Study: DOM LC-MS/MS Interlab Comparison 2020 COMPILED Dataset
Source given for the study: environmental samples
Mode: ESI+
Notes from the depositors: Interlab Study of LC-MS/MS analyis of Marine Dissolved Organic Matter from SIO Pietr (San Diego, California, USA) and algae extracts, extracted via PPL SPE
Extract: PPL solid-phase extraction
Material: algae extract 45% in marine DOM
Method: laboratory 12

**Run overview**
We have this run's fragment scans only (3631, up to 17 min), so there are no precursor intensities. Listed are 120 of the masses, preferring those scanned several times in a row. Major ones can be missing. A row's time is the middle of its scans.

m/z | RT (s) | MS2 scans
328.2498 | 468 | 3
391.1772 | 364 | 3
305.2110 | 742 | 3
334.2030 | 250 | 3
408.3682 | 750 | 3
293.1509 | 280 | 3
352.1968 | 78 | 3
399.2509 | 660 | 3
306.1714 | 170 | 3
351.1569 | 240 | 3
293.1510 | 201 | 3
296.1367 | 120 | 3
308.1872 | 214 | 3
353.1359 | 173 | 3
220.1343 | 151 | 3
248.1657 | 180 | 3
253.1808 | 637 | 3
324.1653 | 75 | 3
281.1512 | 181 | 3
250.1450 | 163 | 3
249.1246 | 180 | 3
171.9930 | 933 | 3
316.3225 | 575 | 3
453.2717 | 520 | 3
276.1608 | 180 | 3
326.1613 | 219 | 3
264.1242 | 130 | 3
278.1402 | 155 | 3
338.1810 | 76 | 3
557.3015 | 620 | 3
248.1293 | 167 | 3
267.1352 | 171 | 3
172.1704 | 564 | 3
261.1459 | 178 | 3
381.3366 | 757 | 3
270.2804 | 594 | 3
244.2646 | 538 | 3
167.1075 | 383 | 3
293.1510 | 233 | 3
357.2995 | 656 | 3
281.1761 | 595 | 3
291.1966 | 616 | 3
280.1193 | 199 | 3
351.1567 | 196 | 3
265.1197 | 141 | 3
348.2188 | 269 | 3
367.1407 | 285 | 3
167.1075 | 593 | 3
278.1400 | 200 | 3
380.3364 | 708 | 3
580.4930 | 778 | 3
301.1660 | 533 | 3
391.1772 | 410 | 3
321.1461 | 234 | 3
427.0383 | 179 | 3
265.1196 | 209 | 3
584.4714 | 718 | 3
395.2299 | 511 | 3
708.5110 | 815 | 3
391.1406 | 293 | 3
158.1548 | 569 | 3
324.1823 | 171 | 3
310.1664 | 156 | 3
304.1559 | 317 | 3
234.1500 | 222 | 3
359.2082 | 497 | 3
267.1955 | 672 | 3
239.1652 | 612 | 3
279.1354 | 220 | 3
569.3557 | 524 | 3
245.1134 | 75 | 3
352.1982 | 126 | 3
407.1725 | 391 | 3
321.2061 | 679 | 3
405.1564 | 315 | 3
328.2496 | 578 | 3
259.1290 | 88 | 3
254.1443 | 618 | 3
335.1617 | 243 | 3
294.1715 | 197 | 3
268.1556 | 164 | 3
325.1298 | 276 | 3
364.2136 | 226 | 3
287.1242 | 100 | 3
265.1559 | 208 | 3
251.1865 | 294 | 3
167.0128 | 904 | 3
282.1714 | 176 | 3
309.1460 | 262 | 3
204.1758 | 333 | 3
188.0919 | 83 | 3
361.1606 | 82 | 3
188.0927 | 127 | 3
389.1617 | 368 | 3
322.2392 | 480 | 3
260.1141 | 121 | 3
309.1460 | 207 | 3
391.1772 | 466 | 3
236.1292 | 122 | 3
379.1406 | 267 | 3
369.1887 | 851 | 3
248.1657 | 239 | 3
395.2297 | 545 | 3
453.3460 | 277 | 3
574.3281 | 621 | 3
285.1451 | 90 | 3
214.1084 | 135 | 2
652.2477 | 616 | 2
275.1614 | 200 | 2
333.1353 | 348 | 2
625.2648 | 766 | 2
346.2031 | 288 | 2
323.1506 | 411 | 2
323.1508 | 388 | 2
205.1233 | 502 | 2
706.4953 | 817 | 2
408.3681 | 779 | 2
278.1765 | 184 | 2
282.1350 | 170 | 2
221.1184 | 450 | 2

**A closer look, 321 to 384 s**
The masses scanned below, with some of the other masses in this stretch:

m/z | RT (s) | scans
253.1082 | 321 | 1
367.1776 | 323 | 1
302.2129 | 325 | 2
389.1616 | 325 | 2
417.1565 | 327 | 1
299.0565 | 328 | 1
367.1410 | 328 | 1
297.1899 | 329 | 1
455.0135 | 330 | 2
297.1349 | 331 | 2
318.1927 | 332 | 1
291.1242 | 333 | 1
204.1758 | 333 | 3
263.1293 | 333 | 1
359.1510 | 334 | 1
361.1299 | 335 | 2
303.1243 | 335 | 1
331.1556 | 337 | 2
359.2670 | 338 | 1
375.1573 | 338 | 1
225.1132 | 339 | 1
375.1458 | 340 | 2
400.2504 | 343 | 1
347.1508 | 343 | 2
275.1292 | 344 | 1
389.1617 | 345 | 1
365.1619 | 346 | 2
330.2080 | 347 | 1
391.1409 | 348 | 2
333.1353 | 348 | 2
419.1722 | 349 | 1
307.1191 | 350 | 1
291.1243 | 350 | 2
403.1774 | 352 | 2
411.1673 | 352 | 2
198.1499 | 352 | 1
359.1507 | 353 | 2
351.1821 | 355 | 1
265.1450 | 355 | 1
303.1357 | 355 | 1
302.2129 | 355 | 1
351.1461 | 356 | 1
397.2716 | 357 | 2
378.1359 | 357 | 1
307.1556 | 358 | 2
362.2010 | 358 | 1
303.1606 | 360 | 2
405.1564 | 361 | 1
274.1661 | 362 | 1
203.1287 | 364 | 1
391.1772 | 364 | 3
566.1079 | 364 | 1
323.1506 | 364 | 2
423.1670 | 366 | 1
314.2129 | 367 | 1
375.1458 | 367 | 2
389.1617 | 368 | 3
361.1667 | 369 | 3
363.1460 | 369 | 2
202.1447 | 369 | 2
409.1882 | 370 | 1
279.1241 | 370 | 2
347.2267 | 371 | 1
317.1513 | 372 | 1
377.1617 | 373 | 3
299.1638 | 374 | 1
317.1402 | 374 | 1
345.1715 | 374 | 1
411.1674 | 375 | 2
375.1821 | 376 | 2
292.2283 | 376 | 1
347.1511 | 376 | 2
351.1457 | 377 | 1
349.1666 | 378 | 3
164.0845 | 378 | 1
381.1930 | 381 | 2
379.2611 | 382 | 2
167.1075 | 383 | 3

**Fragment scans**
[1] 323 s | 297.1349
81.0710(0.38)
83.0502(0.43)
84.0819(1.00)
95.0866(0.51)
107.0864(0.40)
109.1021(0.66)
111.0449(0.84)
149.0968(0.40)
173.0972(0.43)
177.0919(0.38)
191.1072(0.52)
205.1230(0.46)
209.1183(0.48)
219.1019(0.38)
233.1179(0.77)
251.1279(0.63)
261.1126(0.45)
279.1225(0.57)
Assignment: Losses from the precursor: CH2O2 + H2O to 233.1179. Low-mass fragments fit 111.0449 C6H7O2+, 109.1021 C8H13+, 107.0864 C8H11+, 95.0866 C7H11+, 84.0819 C5H10N+, 83.0502 C5H7O+, 81.0710 C6H9+. Commonly read as 84.0819 (lysine or pipecolate immonium), though other structures fit.

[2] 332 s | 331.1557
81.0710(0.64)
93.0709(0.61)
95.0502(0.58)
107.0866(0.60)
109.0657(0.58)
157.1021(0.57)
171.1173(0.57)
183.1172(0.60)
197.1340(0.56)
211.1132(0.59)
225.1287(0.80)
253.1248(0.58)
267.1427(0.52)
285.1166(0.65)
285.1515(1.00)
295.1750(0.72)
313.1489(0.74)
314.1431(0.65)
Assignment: C19H23O5+; most likely C19H22O5 as [M+H]+. No structure assigned. Confidence 0.86.
Peaks: 81.0710 C6H9+; 93.0709 C7H9+; 95.0502 C6H7O+; 107.0866 C8H11+; 109.0657 C7H9O+; 157.1021 C12H13+; 171.1173 C13H15+; 183.1172 C14H15+; 197.1340 C15H17+; 211.1132 C15H15O+; 225.1287 C16H17O+; 253.1248 C17H17O2+ loss of C2H6O3; 285.1515 C18H21O3+ loss of CH2O2

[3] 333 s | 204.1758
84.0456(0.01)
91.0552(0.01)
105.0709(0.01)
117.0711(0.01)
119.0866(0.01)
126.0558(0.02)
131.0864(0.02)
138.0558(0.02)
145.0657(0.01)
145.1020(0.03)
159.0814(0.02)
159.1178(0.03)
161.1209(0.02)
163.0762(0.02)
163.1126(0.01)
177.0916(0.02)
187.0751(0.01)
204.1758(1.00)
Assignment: Ion formula C14H22N+; adduct and structure open.

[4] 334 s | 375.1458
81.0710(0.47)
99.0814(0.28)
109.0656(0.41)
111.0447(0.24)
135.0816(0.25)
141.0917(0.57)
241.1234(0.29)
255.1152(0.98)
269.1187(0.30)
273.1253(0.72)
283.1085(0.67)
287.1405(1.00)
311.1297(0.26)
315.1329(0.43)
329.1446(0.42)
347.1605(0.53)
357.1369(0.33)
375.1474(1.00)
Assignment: C20H23O7+; most likely C20H22O7 as [M+H]+. No structure assigned. Confidence 0.89.
Peaks: 81.0710 C6H9+; 99.0814 C6H11O+; 109.0656 C7H9O+; 111.0447 C6H7O2+; 141.0917 C8H13O2+; 241.1234 C16H17O2+; 269.1187 C17H17O3+; 311.1297 C19H19O4+ loss of CH2O2 + H2O; 357.1369 C20H21O6+ loss of H2O; 375.1474 precursor

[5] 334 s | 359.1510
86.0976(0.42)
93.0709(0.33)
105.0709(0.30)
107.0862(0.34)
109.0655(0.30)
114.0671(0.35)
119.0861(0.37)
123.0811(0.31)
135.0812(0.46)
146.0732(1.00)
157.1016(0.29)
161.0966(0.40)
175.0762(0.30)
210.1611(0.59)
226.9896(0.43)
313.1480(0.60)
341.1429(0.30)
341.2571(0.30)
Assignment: Low-mass fragments fit 157.1016 C12H13+, 119.0861 C9H11+, 109.0655 C7H9O+, 107.0862 C8H11+, 105.0709 C8H9+, 93.0709 C7H9+, 86.0976 C5H12N+. Commonly read as 86.0976 (leucine or isoleucine immonium), though other structures fit.

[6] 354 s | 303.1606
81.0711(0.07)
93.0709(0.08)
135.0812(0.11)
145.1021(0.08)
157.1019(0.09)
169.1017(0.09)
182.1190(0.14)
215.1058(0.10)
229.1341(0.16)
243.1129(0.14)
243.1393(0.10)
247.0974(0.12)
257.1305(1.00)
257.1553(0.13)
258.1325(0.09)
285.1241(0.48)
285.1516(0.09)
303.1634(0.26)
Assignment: Best ion formula, uncertain: C18H23O4+.

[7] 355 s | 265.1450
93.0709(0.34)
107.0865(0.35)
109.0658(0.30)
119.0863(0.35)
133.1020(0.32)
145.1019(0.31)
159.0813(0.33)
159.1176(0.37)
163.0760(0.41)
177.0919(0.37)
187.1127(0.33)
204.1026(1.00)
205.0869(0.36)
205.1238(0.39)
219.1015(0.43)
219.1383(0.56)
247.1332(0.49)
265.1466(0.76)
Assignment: C15H21O4+; most likely C15H20O4 as [M+H]+. No structure assigned. Confidence 0.95.
Peaks: 93.0709 C7H9+; 107.0865 C8H11+; 109.0658 C7H9O+; 119.0863 C9H11+; 145.1019 C11H13+; 159.0813 C11H11O+; 159.1176 C12H15+; 163.0760 C10H11O2+; 177.0919 C11H13O2+ loss of C4H8O2; 187.1127 C13H15O+ loss of C2H6O3; 205.0869 C12H13O3+ loss of C3H8O; 205.1238 C13H17O2+ loss of C2H4O2; 219.1383 C14H19O2+ loss of CH2O2; 247.1332 C15H19O3+ loss of H2O; 265.1466 precursor

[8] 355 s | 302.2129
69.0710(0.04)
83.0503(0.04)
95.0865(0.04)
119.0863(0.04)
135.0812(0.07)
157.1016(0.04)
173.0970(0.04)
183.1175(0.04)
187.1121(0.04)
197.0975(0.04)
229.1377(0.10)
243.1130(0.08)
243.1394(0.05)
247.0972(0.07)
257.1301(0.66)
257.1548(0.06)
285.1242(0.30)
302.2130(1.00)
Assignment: Best ion formula, uncertain: C19H28NO2+. Some main peaks are unassigned, so the spectrum may be mixed.

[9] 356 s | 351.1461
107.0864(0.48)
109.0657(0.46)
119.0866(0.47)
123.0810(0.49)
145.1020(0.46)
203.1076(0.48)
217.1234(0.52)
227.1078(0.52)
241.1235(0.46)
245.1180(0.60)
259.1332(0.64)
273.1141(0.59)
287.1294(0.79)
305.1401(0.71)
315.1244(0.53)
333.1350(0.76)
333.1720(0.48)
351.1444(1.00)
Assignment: C18H23O7+; most likely C18H22O7 as [M+H]+. No structure assigned. Confidence 0.86.
Peaks: 107.0864 C8H11+; 109.0657 C7H9O+; 119.0866 C9H11+; 145.1020 C11H13+; 203.1076 C13H15O2+; 217.1234 C14H17O2+; 227.1078 C15H15O2+; 241.1235 C16H17O2+; 245.1180 C15H17O3+; 273.1141 C16H17O4+ loss of C2H6O3; 287.1294 C17H19O4+ loss of CH2O2 + H2O; 305.1401 C17H21O5+ loss of CH2O2; 315.1244 C18H19O5+ loss of 2 H2O; 333.1350 C18H21O6+ loss of H2O; 351.1444 precursor

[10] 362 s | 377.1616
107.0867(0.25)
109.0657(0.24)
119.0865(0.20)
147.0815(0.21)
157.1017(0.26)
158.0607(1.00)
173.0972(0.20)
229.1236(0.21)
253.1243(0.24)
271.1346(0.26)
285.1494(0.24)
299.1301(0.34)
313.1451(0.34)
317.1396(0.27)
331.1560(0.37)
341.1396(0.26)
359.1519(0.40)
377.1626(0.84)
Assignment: C20H25O7+; most likely C20H24O7 as [M+H]+. No structure assigned. Confidence 0.87.
Peaks: 107.0867 C8H11+; 109.0657 C7H9O+; 119.0865 C9H11+; 147.0815 C10H11O+; 157.1017 C12H13+; 173.0972 C12H13O+; 229.1236 C15H17O2+; 253.1243 C17H17O2+; 271.1346 C17H19O3+; 285.1494 C18H21O3+ loss of C2H4O4; 299.1301 C18H19O4+ loss of C2H6O3; 313.1451 C19H21O4+ loss of CH2O2 + H2O; 317.1396 C18H21O5+ loss of C2H4O2; 331.1560 C19H23O5+ loss of CH2O2; 341.1396 C20H21O5+ loss of 2 H2O; 359.1519 C20H23O6+ loss of H2O; 377.1626 precursor

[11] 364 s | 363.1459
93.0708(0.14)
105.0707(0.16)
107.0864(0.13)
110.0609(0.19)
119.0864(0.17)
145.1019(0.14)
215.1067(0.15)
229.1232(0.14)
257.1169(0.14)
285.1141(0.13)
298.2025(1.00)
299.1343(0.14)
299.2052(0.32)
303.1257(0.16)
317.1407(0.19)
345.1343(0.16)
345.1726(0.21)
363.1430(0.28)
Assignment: C19H23O7+; most likely C19H22O7 as [M+H]+. No structure assigned. Confidence 0.93.
Peaks: 93.0708 C7H9+; 105.0707 C8H9+; 107.0864 C8H11+; 119.0864 C9H11+; 145.1019 C11H13+; 229.1232 C15H17O2+; 285.1141 C17H17O4+ loss of C2H6O3; 303.1257 C17H19O5+ loss of C2H4O2; 317.1407 C18H21O5+ loss of CH2O2; 345.1343 C19H21O6+ loss of H2O; 363.1430 precursor

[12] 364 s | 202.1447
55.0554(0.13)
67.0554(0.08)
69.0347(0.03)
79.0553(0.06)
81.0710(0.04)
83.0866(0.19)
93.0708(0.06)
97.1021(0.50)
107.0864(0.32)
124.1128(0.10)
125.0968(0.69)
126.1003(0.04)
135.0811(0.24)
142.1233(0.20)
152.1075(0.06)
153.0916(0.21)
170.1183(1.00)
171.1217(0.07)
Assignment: C10H20NO3+; most likely C10H19NO3 as [M+H]+. No structure assigned. Confidence 0.99. Likely class: Fatty Acyls.
Ranked candidates for C10H19NO3 [M+H]+: methyl 9-amino-9-oxononanoate, COC(=O)CCCCCCCC(N)=O 42%; 10-amino-10-oxodecanoic acid, NC(=O)CCCCCCCCC(=O)O 3%; 8-amino-3,6-dimethyl-8-oxooctanoic acid, CC(CCC(C)CC(=O)O)CC(N)=O 3%; none of these 52%
Peaks: 55.0554 C4H7+; 67.0554 C5H7+; 79.0553 C6H7+; 81.0710 C6H9+; 83.0866 C6H11+; 93.0708 C7H9+; 97.1021 C7H13+; 107.0864 C8H11+; 124.1128 C8H14N+ loss of C2H6O3; 125.0968 C8H13O+ loss of C2H7NO2; 142.1233 C8H16NO+ loss of C2H4O2; 152.1075 C9H14NO+; 153.0916 C9H13O2+; 170.1183 C9H16NO2+ loss of CH4O

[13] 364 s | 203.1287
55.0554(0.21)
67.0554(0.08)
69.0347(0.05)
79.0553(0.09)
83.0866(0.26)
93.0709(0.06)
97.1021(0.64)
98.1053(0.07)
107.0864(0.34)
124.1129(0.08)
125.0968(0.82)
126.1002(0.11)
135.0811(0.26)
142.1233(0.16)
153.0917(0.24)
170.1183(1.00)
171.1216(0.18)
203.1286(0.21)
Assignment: Ion formula C10H19O4+; adduct and structure open. Confidence 1.00.
Peaks: 55.0554 C4H7+; 67.0554 C5H7+; 69.0347 C4H5O+; 79.0553 C6H7+; 83.0866 C6H11+; 93.0709 C7H9+; 97.1021 C7H13+; 107.0864 C8H11+; 125.0968 C8H13O+ loss of C2H6O3; 153.0917 C9H13O2+; 203.1286 precursor

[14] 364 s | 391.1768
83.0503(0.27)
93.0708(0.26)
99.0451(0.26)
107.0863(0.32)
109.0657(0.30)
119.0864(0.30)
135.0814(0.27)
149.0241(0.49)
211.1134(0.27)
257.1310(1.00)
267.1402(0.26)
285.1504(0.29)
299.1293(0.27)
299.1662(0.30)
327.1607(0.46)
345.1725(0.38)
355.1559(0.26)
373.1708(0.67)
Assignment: Losses from the precursor: 2 H2O to 355.1559, CH2O2 to 345.1725, CH2O2 + H2O to 327.1607, C6H12O6 to 211.1134. Low-mass fragments fit 119.0864 C9H11+, 109.0657 C7H9O+, 107.0863 C8H11+, 99.0451 C5H7O2+, 93.0708 C7H9+, 83.0503 C5H7O+.

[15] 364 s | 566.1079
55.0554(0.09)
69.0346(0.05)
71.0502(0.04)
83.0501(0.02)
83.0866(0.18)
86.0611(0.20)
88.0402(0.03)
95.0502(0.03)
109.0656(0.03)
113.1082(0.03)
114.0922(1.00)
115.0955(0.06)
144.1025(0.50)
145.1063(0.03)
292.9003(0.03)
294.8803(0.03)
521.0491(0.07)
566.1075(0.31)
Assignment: Low-mass fragments fit 114.0922 C6H12NO+, 86.0611 C4H8NO+, 83.0866 C6H11+. Candidate ion formulas, none certain: C29H21NNaO10+, score 0.13.

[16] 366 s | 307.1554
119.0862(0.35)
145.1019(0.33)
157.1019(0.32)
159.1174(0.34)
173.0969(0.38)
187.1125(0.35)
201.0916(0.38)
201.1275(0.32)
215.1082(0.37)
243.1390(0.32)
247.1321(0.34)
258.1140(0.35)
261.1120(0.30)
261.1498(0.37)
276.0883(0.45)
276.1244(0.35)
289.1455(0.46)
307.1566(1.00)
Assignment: C17H23O5+; most likely C17H22O5 as [M+H]+. No structure assigned. Confidence 0.78.
Peaks: 119.0862 C9H11+; 145.1019 C11H13+; 157.1019 C12H13+; 159.1174 C12H15+; 173.0969 C12H13O+; 187.1125 C13H15O+; 201.0916 C13H13O2+; 215.1082 C14H15O2+ loss of C3H8O3; 243.1390 C16H19O2+ loss of CH2O2 + H2O; 261.1498 C16H21O3+ loss of CH2O2; 289.1455 C17H21O4+ loss of H2O; 307.1566 precursor

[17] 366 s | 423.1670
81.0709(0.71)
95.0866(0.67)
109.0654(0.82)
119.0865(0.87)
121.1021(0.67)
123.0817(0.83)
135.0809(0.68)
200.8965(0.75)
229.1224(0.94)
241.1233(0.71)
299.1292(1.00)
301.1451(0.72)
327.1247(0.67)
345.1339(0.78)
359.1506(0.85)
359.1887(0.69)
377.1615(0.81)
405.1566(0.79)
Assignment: Ion formula C21H27O9+; adduct and structure open. Confidence 1.00.
Peaks: 81.0709 C6H9+; 95.0866 C7H11+; 109.0654 C7H9O+; 119.0865 C9H11+; 241.1233 C16H17O2+; 299.1292 C18H19O4+; 301.1451 C18H21O4+; 327.1247 C19H19O5+; 345.1339 C19H21O6+ loss of C2H6O3; 359.1506 C20H23O6+ loss of CH2O2 + H2O; 377.1615 C20H25O7+ loss of CH2O2; 405.1566 C21H25O8+ loss of H2O

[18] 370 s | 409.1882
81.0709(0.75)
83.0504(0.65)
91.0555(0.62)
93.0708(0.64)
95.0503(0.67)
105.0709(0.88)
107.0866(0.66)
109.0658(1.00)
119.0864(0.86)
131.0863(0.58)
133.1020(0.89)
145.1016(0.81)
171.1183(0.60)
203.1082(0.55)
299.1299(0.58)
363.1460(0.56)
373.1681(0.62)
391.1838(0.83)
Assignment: C21H29O8+; most likely C21H28O8 as [M+H]+. No structure assigned. Confidence 0.96.
Peaks: 81.0709 C6H9+; 83.0504 C5H7O+; 91.0555 C7H7+; 93.0708 C7H9+; 95.0503 C6H7O+; 105.0709 C8H9+; 107.0866 C8H11+; 109.0658 C7H9O+; 119.0864 C9H11+; 131.0863 C10H11+; 145.1016 C11H13+; 171.1183 C13H15+; 203.1082 C13H15O2+; 299.1299 C18H19O4+; 363.1460 C19H23O7+ loss of C2H6O; 373.1681 C21H25O6+ loss of 2 H2O

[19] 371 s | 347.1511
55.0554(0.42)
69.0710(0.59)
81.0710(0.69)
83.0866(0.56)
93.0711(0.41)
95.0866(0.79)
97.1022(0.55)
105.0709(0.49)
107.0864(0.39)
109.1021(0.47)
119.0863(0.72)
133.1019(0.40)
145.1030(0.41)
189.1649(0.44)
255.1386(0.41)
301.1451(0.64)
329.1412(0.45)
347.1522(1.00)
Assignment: Ion formula C19H23O6+; adduct and structure open. Confidence 1.00.
Peaks: 55.0554 C4H7+; 69.0710 C5H9+; 81.0710 C6H9+; 83.0866 C6H11+; 93.0711 C7H9+; 95.0866 C7H11+; 97.1022 C7H13+; 105.0709 C8H9+; 107.0864 C8H11+; 109.1021 C8H13+; 119.0863 C9H11+; 145.1030 C11H13+; 255.1386 C17H19O2+ loss of C2H4O4; 301.1451 C18H21O4+ loss of CH2O2; 329.1412 C19H21O5+ loss of H2O; 347.1522 precursor

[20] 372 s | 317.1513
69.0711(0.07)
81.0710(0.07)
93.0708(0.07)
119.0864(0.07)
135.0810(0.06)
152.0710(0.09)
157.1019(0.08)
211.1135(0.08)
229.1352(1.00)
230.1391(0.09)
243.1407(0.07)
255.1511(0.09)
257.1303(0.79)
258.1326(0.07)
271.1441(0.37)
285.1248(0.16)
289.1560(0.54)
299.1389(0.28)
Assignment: Ion formula C17H21N2O4+; adduct and structure open. Confidence 0.99.
Peaks: 69.0711 C5H9+; 81.0710 C6H9+; 93.0708 C7H9+; 119.0864 C9H11+; 152.0710 C8H10NO2+; 157.1019 C12H13+; 211.1135 C15H15O+; 229.1352 C14H17N2O+ loss of C3H4O3; 255.1511 C16H19N2O+ loss of CH2O3; 257.1303 C15H17N2O2+ loss of C2H4O2; 285.1248 C16H17N2O3+ loss of CH4O; 289.1560 C16H21N2O3+ loss of CO

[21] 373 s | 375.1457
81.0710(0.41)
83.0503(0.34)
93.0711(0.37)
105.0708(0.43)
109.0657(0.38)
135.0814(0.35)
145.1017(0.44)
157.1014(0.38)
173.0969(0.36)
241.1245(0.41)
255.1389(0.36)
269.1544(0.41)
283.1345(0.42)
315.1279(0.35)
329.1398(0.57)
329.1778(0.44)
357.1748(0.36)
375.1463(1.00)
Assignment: C20H23O7+; most likely C20H22O7 as [M+H]+. No structure assigned. Confidence 0.94.
Peaks: 81.0710 C6H9+; 83.0503 C5H7O+; 93.0711 C7H9+; 105.0708 C8H9+; 109.0657 C7H9O+; 145.1017 C11H13+; 157.1014 C12H13+; 173.0969 C12H13O+; 241.1245 C16H17O2+; 255.1389 C17H19O2+; 269.1544 C18H21O2+; 283.1345 C18H19O3+ loss of C2H4O4; 329.1398 C19H21O5+ loss of CH2O2; 375.1463 precursor

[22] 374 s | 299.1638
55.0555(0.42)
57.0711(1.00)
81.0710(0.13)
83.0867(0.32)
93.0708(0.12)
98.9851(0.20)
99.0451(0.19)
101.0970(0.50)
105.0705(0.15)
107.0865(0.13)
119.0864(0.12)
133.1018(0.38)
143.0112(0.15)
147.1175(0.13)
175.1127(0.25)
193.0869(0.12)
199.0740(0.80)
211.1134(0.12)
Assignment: [M+H]+ of C12H27O6P; probably Bis(2-butoxyethyl) hydrogen phosphate, CCCCOCCOP(=O)(O)OCCOCCCC or a near isomer. Confidence 0.83. Likely class: Organic phosphoric acids and derivatives.
Ranked candidates for C12H27O6P [M+H]+: Bis(2-butoxyethyl) hydrogen phosphate, CCCCOCCOP(=O)(O)OCCOCCCC 21%; none of these 79%
Peaks: 55.0555 C4H7+; 57.0711 C4H9+; 81.0710 C6H9+; 83.0867 C6H11+; 93.0708 C7H9+; 98.9851 H4O4P+; 99.0451 C5H7O2+; 101.0970 C6H13O+; 105.0705 C8H9+; 107.0865 C8H11+; 119.0864 C9H11+; 143.0112 C2H8O5P+; 147.1175 C11H15+; 199.0740 C6H16O5P+

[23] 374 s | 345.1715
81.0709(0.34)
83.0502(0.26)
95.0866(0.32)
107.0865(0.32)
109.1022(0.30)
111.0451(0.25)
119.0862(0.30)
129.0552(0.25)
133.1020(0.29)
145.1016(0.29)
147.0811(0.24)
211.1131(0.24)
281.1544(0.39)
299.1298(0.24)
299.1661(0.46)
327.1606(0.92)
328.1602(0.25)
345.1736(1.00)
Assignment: Ion formula C20H25O5+; adduct and structure open. Confidence 0.99.
Peaks: 81.0709 C6H9+; 83.0502 C5H7O+; 95.0866 C7H11+; 107.0865 C8H11+; 109.1022 C8H13+; 111.0451 C6H7O2+; 119.0862 C9H11+; 129.0552 C6H9O3+; 145.1016 C11H13+; 147.0811 C10H11O+; 211.1131 C15H15O+; 281.1544 C19H21O2+ loss of CH2O2 + H2O; 299.1298 C18H19O4+ loss of C2H6O; 299.1661 C19H23O3+ loss of CH2O2; 327.1606 C20H23O4+ loss of H2O; 345.1736 precursor

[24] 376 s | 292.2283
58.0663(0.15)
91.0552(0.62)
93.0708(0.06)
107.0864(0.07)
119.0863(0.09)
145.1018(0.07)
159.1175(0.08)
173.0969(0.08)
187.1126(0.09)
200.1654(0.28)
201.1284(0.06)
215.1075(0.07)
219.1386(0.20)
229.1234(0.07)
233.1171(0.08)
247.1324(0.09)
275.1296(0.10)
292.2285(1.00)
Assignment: C18H30NO2+; most likely C18H30NO2 as [M]+. No structure assigned. Confidence 0.84.
Ranked candidates for C18H30NO2 [M]+: C[N+](C)(CCCCCCCCC(=O)O)Cc1ccccc1 (in silico) 17%; none of these 83%
Peaks: 58.0663 C3H8N+; 91.0552 C7H7+; 93.0708 C7H9+; 107.0864 C8H11+; 119.0863 C9H11+; 145.1018 C11H13+; 159.1175 C12H15+; 200.1654 C11H22NO2+ loss of C7H8; 219.1386 C14H19O2+ loss of C4H11N; 292.2285 precursor

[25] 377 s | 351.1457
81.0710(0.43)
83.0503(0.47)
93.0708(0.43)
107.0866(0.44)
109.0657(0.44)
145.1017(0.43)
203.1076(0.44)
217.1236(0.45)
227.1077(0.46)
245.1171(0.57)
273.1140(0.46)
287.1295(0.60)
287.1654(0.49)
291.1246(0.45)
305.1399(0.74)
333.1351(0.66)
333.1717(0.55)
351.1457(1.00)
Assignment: C18H23O7+; most likely C18H22O7 as [M+H]+. No structure assigned. Confidence 0.83.
Peaks: 81.0710 C6H9+; 83.0503 C5H7O+; 93.0708 C7H9+; 107.0866 C8H11+; 109.0657 C7H9O+; 145.1017 C11H13+; 203.1076 C13H15O2+; 217.1236 C14H17O2+; 227.1077 C15H15O2+; 273.1140 C16H17O4+ loss of C2H6O3; 287.1295 C17H19O4+ loss of CH2O2 + H2O; 291.1246 C16H19O5+ loss of C2H4O2; 305.1399 C17H21O5+ loss of CH2O2; 333.1351 C18H21O6+ loss of H2O; 351.1457 precursor

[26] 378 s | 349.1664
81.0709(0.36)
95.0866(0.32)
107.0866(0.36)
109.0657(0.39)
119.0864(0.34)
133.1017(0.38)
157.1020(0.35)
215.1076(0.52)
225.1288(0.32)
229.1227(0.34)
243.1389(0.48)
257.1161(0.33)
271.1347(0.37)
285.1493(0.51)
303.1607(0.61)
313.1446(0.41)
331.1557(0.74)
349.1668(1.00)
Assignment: C19H25O6+; most likely C19H24O6 as [M+H]+. No structure assigned. Confidence 0.83.
Peaks: 81.0709 C6H9+; 95.0866 C7H11+; 107.0866 C8H11+; 109.0657 C7H9O+; 119.0864 C9H11+; 157.1020 C12H13+; 215.1076 C14H15O2+; 225.1288 C16H17O+; 229.1227 C15H17O2+; 243.1389 C16H19O2+; 271.1347 C17H19O3+ loss of C2H6O3; 285.1493 C18H21O3+ loss of CH2O2 + H2O; 303.1607 C18H23O4+ loss of CH2O2; 313.1446 C19H21O4+ loss of 2 H2O; 331.1557 C19H23O5+ loss of H2O; 349.1668 precursor

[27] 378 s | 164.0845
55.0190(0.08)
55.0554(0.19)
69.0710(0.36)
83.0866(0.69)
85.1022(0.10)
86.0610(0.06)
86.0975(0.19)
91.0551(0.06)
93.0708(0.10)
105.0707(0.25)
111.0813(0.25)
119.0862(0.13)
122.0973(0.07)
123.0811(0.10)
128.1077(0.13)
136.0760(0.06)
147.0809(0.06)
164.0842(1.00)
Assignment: Losses from the precursor: HCl to 128.1077. Low-mass fragments fit 128.1077 C7H14NO+, 119.0862 C9H11+, 111.0813 C7H11O+, 105.0707 C8H9+, 93.0708 C7H9+, 91.0551 C7H7+, 86.0975 C5H12N+, 86.0610 C4H8NO+, 85.1022 C6H13+, 83.0866 C6H11+, 69.0710 C5H9+. Commonly read as 86.0975 (leucine or isoleucine immonium), though other structures fit.

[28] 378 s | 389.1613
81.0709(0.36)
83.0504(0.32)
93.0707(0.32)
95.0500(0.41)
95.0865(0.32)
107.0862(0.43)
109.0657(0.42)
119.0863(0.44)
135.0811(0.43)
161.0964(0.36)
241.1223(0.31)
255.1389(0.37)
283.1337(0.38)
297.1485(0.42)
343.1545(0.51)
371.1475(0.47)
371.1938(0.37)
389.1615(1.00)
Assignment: C21H25O7+; most likely C21H24O7 as [M+H]+. No structure assigned. Confidence 0.70.
Peaks: 81.0709 C6H9+; 83.0504 C5H7O+; 93.0707 C7H9+; 95.0500 C6H7O+; 95.0865 C7H11+; 107.0862 C8H11+; 109.0657 C7H9O+; 119.0863 C9H11+; 161.0964 C11H13O+; 255.1389 C17H19O2+; 283.1337 C18H19O3+; 343.1545 C20H23O5+ loss of CH2O2; 389.1615 precursor

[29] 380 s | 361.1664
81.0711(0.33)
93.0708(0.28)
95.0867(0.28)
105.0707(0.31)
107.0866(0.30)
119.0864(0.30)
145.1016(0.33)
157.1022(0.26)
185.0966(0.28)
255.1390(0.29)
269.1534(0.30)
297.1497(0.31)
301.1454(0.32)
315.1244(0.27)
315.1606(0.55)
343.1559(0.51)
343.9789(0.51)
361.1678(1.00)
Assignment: Ion formula C20H25O6+; adduct and structure open. Confidence 1.00.
Peaks: 81.0711 C6H9+; 93.0708 C7H9+; 95.0867 C7H11+; 105.0707 C8H9+; 107.0866 C8H11+; 119.0864 C9H11+; 145.1016 C11H13+; 157.1022 C12H13+; 185.0966 C13H13O+; 255.1390 C17H19O2+; 297.1497 C19H21O3+ loss of CH2O2 + H2O; 301.1454 C18H21O4+ loss of C2H4O2; 315.1244 C18H19O5+ loss of C2H6O; 315.1606 C19H23O4+ loss of CH2O2; 343.1559 C20H23O5+ loss of H2O; 361.1678 precursor

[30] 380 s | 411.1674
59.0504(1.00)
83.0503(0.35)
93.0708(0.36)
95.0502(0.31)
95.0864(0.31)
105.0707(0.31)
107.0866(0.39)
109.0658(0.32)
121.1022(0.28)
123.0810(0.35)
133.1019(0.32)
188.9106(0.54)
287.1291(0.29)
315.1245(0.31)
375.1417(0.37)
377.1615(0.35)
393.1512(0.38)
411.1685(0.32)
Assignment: C20H27O9+; most likely C20H26O9 as [M+H]+. No structure assigned. Confidence 0.96.
Peaks: 59.0504 C3H7O+; 83.0503 C5H7O+; 93.0708 C7H9+; 95.0502 C6H7O+; 95.0864 C7H11+; 105.0707 C8H9+; 107.0866 C8H11+; 109.0658 C7H9O+; 287.1291 C17H19O4+; 315.1245 C18H19O5+; 411.1685 precursor

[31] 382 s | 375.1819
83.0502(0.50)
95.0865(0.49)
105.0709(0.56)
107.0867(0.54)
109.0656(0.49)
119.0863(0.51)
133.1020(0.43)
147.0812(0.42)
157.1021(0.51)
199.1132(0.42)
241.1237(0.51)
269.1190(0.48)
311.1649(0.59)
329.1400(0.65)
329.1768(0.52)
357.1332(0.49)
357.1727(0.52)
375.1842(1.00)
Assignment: Ion formula C21H27O6+; adduct and structure open. Confidence 1.00.
Peaks: 83.0502 C5H7O+; 95.0865 C7H11+; 105.0709 C8H9+; 107.0867 C8H11+; 109.0656 C7H9O+; 119.0863 C9H11+; 147.0812 C10H11O+; 157.1021 C12H13+; 199.1132 C14H15O+; 241.1237 C16H17O2+; 269.1190 C17H17O3+; 311.1649 C20H23O3+ loss of CH2O2 + H2O; 329.1400 C19H21O5+ loss of C2H6O; 329.1768 C20H25O4+ loss of CH2O2; 357.1727 C21H25O5+ loss of H2O; 375.1842 precursor

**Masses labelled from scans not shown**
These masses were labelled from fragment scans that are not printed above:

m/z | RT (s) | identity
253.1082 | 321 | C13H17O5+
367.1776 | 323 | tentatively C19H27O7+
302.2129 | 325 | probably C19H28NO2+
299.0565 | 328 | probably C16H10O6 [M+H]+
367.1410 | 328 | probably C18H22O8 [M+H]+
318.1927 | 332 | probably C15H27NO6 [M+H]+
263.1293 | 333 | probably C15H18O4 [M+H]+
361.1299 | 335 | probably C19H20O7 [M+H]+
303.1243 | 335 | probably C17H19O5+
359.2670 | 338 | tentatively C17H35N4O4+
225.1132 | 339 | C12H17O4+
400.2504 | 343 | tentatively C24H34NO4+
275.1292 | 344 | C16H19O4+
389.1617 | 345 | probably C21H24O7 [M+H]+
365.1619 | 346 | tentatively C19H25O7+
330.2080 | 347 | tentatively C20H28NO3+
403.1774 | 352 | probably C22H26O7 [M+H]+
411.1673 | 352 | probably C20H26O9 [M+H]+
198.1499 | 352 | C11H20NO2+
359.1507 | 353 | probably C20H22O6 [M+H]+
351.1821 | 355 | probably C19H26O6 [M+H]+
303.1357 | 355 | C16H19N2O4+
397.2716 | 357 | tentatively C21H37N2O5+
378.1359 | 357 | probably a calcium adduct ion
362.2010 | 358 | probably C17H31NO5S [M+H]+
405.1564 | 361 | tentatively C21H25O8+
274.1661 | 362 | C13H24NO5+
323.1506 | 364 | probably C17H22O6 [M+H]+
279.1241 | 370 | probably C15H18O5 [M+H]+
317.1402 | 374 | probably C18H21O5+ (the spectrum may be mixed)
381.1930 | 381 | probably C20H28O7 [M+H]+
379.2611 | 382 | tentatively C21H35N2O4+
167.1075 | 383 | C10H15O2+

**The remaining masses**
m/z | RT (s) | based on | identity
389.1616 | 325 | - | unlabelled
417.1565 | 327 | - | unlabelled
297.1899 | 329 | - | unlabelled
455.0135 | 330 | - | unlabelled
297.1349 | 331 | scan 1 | unlabelled
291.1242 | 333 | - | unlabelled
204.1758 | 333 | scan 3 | probably C14H22N+
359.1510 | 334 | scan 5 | unlabelled
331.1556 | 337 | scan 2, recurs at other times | probably C19H22O5 [M+H]+ (perhaps background, or a peak's tail)
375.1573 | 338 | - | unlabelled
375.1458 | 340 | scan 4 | probably C20H22O7 [M+H]+
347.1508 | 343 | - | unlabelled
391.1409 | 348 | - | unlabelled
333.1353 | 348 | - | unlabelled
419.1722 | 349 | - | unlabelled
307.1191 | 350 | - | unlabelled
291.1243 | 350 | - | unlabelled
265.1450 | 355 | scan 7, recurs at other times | probably C15H20O4 [M+H]+ (perhaps background, or a peak's tail)
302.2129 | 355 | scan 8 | tentatively C19H28NO2+ (the spectrum may be mixed)
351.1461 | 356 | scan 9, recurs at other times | probably C18H22O7 [M+H]+ (perhaps background, or a peak's tail)
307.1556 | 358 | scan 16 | probably C17H22O5 [M+H]+
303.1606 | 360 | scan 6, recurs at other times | tentatively C18H23O4+ (perhaps background, or a peak's tail)
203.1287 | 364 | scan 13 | C10H19O4+
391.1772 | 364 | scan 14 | unlabelled
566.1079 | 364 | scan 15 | unlabelled
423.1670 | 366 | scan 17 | C21H27O9+
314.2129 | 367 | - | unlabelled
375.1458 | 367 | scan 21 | probably C20H22O7 [M+H]+
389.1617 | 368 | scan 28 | probably C21H24O7 [M+H]+
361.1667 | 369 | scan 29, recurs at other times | C20H25O6+ (perhaps background, or a peak's tail)
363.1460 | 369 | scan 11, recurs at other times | probably C19H22O7 [M+H]+ (perhaps background, or a peak's tail)
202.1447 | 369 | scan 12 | probably C10H19NO3 [M+H]+
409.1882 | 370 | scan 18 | probably C21H28O8 [M+H]+
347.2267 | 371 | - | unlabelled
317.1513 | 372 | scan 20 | C17H21N2O4+
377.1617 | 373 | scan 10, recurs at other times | probably C20H24O7 [M+H]+ (perhaps background, or a peak's tail)
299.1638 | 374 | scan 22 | likely Bis(2-butoxyethyl) hydrogen phosphate or an isomer, C12H27O6P [M+H]+, usually a lab contaminant
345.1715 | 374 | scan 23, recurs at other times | C20H25O5+ (perhaps background, or a peak's tail)
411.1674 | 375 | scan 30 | probably C20H26O9 [M+H]+
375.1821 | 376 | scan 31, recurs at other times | C21H27O6+ (perhaps background, or a peak's tail)
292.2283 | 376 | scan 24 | probably C18H30NO2 [M]+
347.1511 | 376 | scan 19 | C19H23O6+
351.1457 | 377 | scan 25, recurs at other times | probably C18H22O7 [M+H]+ (perhaps background, or a peak's tail)
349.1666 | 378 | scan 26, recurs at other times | probably C19H24O6 [M+H]+ (perhaps background, or a peak's tail)
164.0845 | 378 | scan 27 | unlabelled